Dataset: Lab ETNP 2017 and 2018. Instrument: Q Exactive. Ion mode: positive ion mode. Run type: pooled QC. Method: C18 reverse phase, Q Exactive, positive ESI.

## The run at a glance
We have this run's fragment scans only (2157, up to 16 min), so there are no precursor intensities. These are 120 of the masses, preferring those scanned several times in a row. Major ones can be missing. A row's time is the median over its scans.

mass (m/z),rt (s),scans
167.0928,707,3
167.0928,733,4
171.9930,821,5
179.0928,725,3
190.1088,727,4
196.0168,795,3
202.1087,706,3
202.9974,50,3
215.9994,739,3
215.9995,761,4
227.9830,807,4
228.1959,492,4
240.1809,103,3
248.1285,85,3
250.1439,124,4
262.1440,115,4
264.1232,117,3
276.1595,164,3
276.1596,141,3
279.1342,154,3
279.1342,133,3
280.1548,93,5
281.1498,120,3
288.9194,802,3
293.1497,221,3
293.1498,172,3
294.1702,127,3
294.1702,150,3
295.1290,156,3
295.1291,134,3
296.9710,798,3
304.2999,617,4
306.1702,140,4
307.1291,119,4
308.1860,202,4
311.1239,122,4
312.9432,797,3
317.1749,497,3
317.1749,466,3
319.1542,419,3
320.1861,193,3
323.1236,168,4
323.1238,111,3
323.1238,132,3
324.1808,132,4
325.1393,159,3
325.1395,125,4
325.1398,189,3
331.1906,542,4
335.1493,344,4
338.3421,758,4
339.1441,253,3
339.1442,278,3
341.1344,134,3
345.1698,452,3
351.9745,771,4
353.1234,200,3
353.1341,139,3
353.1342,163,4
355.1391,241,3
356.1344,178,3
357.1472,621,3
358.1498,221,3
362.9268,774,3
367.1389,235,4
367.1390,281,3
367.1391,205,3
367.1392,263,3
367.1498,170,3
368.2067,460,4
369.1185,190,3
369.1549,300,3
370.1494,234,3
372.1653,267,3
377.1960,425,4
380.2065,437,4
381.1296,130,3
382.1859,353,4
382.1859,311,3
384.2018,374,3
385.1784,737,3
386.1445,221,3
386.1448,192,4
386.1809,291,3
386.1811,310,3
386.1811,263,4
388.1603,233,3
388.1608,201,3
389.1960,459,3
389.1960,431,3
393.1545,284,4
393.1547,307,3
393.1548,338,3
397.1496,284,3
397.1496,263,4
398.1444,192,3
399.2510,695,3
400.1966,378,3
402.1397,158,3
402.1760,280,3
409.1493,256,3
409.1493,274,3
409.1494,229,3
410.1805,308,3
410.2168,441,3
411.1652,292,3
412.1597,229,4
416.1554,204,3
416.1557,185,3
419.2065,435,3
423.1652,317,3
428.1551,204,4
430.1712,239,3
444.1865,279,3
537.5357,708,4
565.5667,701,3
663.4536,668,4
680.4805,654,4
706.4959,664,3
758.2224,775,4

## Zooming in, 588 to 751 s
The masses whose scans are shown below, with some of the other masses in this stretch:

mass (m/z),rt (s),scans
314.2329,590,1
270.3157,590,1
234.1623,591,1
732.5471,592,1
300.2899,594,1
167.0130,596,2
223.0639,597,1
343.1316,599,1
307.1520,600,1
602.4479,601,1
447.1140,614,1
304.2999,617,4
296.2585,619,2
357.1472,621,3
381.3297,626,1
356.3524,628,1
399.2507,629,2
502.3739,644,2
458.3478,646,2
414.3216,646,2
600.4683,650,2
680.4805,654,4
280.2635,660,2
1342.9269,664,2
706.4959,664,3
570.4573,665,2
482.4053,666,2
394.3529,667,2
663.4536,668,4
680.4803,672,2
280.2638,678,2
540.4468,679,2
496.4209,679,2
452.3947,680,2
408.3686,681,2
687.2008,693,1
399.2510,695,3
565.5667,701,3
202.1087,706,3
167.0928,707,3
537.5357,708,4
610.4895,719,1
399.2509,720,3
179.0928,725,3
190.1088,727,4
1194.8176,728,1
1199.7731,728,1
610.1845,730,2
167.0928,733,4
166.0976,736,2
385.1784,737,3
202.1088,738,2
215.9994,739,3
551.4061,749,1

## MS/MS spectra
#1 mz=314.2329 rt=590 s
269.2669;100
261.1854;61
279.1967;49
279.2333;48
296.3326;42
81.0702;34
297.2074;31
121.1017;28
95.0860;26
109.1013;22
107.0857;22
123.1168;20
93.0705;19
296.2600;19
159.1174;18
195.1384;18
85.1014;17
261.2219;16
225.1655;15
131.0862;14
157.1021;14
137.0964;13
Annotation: Losses from the precursor: NH3 to 297.2074, H2O + NH3 to 279.1967. Ion C17H32NO4+, likely [M+NH4]+ of C17H28O4; structure open. Confidence 0.83.

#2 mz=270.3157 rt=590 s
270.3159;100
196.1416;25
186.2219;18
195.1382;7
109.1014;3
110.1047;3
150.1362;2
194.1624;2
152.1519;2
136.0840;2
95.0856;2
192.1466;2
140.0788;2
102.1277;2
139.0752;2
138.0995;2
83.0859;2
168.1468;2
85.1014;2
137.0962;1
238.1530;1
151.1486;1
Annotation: The ion is C18H40N+. This scan alone may not settle the call.

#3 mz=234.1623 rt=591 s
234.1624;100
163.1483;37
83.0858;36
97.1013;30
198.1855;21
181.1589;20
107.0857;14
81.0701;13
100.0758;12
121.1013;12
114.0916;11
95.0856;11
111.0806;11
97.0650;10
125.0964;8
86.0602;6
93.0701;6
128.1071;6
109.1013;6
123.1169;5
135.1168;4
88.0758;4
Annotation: Losses from the precursor: HCl to 198.1855. Best ion formula, uncertain: C12H25ClNO+. Confidence 0.79.

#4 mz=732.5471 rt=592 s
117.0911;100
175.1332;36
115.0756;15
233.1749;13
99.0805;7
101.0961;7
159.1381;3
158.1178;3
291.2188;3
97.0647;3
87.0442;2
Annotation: Likely PPG (12), CC(O)COC(C)COC(C)COC(C)COC(C)COC(C)COC(C)COC(C)COC(C)COC(C)COC(C)COC(C)CO (C36H74O13, [M+NH4]+). Confidence 0.89.
Candidates for C36H74O13 [M+NH4]+, with the chance of each:
  PPG (12), CC(O)COC(C)COC(C)COC(C)COC(C)COC(C)COC(C)COC(C)COC(C)COC(C)COC(C)COC(C)CO 0.89
  other 0.11

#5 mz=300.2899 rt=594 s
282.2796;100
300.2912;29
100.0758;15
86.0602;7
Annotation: Losses from the precursor: H2O to 282.2796. A weak lead: SPB 18:1;O2, C18H37NO2, [M+H]+. Confidence 0.59.

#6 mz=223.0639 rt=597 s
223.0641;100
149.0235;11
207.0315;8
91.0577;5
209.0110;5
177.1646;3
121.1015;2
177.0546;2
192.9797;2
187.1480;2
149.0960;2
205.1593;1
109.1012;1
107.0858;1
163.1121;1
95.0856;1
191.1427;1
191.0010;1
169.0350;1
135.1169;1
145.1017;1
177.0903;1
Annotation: Small ions: 107.0858 C8H11+, 95.0856 C7H11+.

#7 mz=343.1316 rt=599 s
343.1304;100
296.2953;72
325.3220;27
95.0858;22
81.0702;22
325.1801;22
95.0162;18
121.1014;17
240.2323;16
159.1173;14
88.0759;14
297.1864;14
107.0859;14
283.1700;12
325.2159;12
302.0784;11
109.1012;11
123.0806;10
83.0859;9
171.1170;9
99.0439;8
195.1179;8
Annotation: Small ions: 159.1173 C12H15+, 121.1014 C9H13+, 95.0858 C7H11+, 88.0759 C4H10NO+, 81.0702 C6H9+.

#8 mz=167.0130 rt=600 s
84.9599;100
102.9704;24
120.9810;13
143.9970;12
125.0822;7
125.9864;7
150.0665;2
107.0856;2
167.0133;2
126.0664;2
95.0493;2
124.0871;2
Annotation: Likely inorganic or metal-containing ion. Confidence 0.80.

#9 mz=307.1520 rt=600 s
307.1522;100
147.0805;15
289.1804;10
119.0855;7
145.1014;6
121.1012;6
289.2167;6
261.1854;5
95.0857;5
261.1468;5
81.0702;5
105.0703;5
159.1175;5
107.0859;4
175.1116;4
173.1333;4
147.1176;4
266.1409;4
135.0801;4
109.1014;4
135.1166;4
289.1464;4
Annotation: Losses from the precursor: CH2O2 to 261.1468. Best ion formula, uncertain: C15H24NaO5+. Confidence 0.85.

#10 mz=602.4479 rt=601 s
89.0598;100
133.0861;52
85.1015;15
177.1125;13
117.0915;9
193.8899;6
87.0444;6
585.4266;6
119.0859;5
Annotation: Tentatively CCCCCCCCCOCCOCCOCCOCCOCCOCCOCCOCCOCCOCCO (C29H60O11, [M+NH4]+). Confidence 0.58. Class: Organooxygen compounds.
Candidates for C29H60O11 [M+NH4]+, with the chance of each:
  CCCCCCCCCOCCOCCOCCOCCOCCOCCOCCOCCOCCOCCO 0.58
  other 0.42

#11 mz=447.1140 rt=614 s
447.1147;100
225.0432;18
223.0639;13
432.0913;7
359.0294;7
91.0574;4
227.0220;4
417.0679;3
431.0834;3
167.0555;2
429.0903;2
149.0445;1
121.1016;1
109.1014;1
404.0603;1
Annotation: Likely siloxane background ion. Confidence 0.95.

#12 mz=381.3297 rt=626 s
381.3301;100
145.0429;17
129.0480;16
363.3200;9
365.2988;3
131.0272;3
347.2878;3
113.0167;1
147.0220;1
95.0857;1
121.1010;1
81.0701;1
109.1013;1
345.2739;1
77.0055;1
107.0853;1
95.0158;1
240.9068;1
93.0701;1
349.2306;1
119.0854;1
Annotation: Losses from the precursor: H2O to 363.3200. Small ions: 121.1010 C9H13+, 109.1013 C8H13+, 95.0857 C7H11+, 81.0701 C6H9+.

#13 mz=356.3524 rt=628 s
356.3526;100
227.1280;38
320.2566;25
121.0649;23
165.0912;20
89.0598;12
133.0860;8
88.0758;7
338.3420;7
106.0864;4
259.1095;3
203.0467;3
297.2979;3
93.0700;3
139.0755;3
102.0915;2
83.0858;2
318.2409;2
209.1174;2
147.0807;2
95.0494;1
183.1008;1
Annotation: Losses from the precursor: H2O to 338.3420. Small ions: 133.0860 C6H13O3+, 121.0649 C8H9O+, 106.0864 C4H12NO2+, 89.0598 C4H9O2+, 88.0758 C4H10NO+. Possible markers: 133.0860 (polyethylene glycol unit), 89.0598 (polyethylene glycol unit).

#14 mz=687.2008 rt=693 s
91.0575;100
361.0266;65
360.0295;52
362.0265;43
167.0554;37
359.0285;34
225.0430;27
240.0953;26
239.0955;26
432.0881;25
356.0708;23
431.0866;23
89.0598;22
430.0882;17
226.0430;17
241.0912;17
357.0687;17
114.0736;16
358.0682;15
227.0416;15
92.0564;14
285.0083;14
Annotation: Small ions: 89.0598 C4H9O2+. Possible markers: 89.0598 (polyethylene glycol unit).

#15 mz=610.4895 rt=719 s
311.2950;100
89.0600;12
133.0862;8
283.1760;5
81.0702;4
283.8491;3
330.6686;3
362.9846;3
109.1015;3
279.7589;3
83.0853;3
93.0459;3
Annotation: Ion C32H68NO9+, likely [M+NH4]+ of C32H64O9; structure open. Confidence 0.85.
Candidates for C32H64O9 [M+NH4]+, with the chance of each:
  CCCCCCCCCCCCCCCCCC(=O)OCCOCCOCCOCCOCCOCCOCCO 0.46
  other 0.54

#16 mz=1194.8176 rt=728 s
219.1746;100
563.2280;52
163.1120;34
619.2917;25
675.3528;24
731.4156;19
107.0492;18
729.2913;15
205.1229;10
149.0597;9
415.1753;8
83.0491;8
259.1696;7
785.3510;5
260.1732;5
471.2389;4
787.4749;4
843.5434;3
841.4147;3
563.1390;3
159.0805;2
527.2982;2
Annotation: Likely Antioxidant 1010, CC(C)(C)c1cc(CCC(=O)OCC(COC(=O)CCc2cc(C(C)(C)C)c(O)c(C(C)(C)C)c2)(COC(=O)CCc2cc(C(C)(C)C)c(O)c(C(C)(C)C)c2)COC(=O)CCc2cc(C(C)(C)C)c(O)c(C(C)(C)C)c2)cc(C(C)(C)C)c1O (C73H108O12, [M+NH4]+). Confidence 0.85.
Candidates for C73H108O12 [M+NH4]+, with the chance of each:
  Antioxidant 1010, CC(C)(C)c1cc(CCC(=O)OCC(COC(=O)CCc2cc(C(C)(C)C)c(O)c(C(C)(C)C)c2)(COC(=O)CCc2cc(C(C)(C)C)c(O)c(C(C)(C)C)c2)COC(=O)CCc2cc(C(C)(C)C)c(O)c(C(C)(C)C)c2)cc(C(C)(C)C)c1O 0.85
  other 0.15

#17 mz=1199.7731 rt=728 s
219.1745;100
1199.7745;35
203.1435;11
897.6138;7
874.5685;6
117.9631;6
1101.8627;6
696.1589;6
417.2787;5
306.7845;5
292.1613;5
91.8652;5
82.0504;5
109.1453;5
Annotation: Elutes with scan 16, and together they fit one molecule, C73H108O12, as [M+NH4]+ there and [M+Na]+ here. Tentatively Antioxidant 1010, CC(C)(C)c1cc(CCC(=O)OCC(COC(=O)CCc2cc(C(C)(C)C)c(O)c(C(C)(C)C)c2)(COC(=O)CCc2cc(C(C)(C)C)c(O)c(C(C)(C)C)c2)COC(=O)CCc2cc(C(C)(C)C)c(O)c(C(C)(C)C)c2)cc(C(C)(C)C)c1O (C73H108O12, [M+Na]+). Confidence 0.54. Class: Carboxylic acids and derivatives.

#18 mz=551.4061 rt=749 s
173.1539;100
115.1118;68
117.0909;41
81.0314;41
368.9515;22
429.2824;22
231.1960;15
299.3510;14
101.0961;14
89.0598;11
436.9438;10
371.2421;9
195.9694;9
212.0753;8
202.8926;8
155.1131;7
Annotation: Small ions: 173.1539 C10H21O2+, 117.0909 C6H13O2+, 115.1118 C7H15O+, 101.0961 C6H13O+, 89.0598 C4H9O2+. Ranked ion formulas (unconfirmed): C31H55N2O6+ 0.42.

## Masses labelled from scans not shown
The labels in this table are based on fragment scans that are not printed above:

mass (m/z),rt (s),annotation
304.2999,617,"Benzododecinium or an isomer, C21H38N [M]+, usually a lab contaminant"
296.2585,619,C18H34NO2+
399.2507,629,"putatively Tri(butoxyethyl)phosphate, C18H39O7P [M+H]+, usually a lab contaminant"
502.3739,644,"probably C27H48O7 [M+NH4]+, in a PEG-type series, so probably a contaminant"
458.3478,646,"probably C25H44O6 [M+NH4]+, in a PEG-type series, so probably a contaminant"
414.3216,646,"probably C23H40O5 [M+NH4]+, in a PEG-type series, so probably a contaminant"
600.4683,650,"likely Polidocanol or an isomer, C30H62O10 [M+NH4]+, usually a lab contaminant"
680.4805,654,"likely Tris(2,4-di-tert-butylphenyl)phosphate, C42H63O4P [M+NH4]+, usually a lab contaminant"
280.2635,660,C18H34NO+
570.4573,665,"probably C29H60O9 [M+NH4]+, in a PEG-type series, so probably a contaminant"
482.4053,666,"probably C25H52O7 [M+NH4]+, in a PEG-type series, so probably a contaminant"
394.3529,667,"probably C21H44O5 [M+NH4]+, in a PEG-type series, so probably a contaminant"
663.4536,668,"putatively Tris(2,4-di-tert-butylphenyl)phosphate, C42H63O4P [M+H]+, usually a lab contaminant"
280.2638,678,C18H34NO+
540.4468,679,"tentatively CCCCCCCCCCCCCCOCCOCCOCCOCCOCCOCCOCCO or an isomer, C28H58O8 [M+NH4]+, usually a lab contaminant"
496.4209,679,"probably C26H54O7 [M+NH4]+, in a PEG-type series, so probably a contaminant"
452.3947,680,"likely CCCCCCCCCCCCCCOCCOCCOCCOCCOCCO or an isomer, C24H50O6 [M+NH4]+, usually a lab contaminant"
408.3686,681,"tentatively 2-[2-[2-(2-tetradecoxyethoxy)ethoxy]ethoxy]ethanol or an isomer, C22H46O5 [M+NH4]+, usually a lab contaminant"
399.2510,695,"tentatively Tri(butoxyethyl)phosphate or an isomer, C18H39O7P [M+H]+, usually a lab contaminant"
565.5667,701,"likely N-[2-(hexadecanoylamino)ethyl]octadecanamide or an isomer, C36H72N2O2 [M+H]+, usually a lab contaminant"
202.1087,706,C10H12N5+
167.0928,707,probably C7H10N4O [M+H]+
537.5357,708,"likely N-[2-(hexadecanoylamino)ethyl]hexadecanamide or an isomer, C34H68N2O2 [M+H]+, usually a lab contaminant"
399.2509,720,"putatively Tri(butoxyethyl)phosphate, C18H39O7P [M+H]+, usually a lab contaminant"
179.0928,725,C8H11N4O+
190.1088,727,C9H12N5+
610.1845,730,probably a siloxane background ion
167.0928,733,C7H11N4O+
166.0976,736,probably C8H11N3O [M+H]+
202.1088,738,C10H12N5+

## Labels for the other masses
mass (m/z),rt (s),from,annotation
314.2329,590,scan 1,probably C17H28O4 [M+NH4]+
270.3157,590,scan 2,probably C18H40N+
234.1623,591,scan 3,tentatively C12H25ClNO+
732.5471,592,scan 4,"likely PPG (12), C36H74O13 [M+NH4]+, usually a lab contaminant"
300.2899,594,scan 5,"tentatively SPB 18:1;O2, C18H37NO2 [M+H]+"
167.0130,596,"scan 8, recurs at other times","probably an inorganic or metal-containing ion (perhaps background, or a peak's tail)"
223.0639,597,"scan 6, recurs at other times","unassigned (perhaps background, or a peak's tail)"
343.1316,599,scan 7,unassigned
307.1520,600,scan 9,tentatively C15H24NaO5+
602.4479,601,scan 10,"tentatively CCCCCCCCCOCCOCCOCCOCCOCCOCCOCCOCCOCCOCCO, C29H60O11 [M+NH4]+, usually a lab contaminant"
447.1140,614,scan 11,probably a siloxane background ion
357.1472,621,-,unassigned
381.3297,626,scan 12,unassigned
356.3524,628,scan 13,unassigned
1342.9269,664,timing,"probably [2M+NH4]+ of the molecule that gives 663.4536 (putatively Tris(2,4-di-tert-butylphenyl)phosphate), usually a lab contaminant"
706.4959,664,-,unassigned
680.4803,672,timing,"probably [M+NH4]+ of the molecule that gives 663.4536 (putatively Tris(2,4-di-tert-butylphenyl)phosphate), usually a lab contaminant"
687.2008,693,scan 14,unassigned
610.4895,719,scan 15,probably C32H64O9 [M+NH4]+
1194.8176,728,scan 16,"likely Antioxidant 1010, C73H108O12 [M+NH4]+, usually a lab contaminant"
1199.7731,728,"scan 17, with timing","probably [M+Na]+ of the molecule that gives 1194.8176 (likely Antioxidant 1010), usually a lab contaminant"
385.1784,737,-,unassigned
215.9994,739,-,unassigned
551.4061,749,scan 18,unassigned

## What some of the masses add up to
- At 668 s, 3 masses probably come from one molecule, putatively Tris(2,4-di-tert-butylphenyl)phosphate (C42H63O4P), usually a lab contaminant: 663.4536 [M+H]+, 680.4803 [M+NH4]+ and 1342.9269 [2M+NH4]+.
- At 728 s, 2 masses probably come from one molecule, likely Antioxidant 1010 (C73H108O12), usually a lab contaminant: 1194.8176 [M+NH4]+ and 1199.7731 [M+Na]+.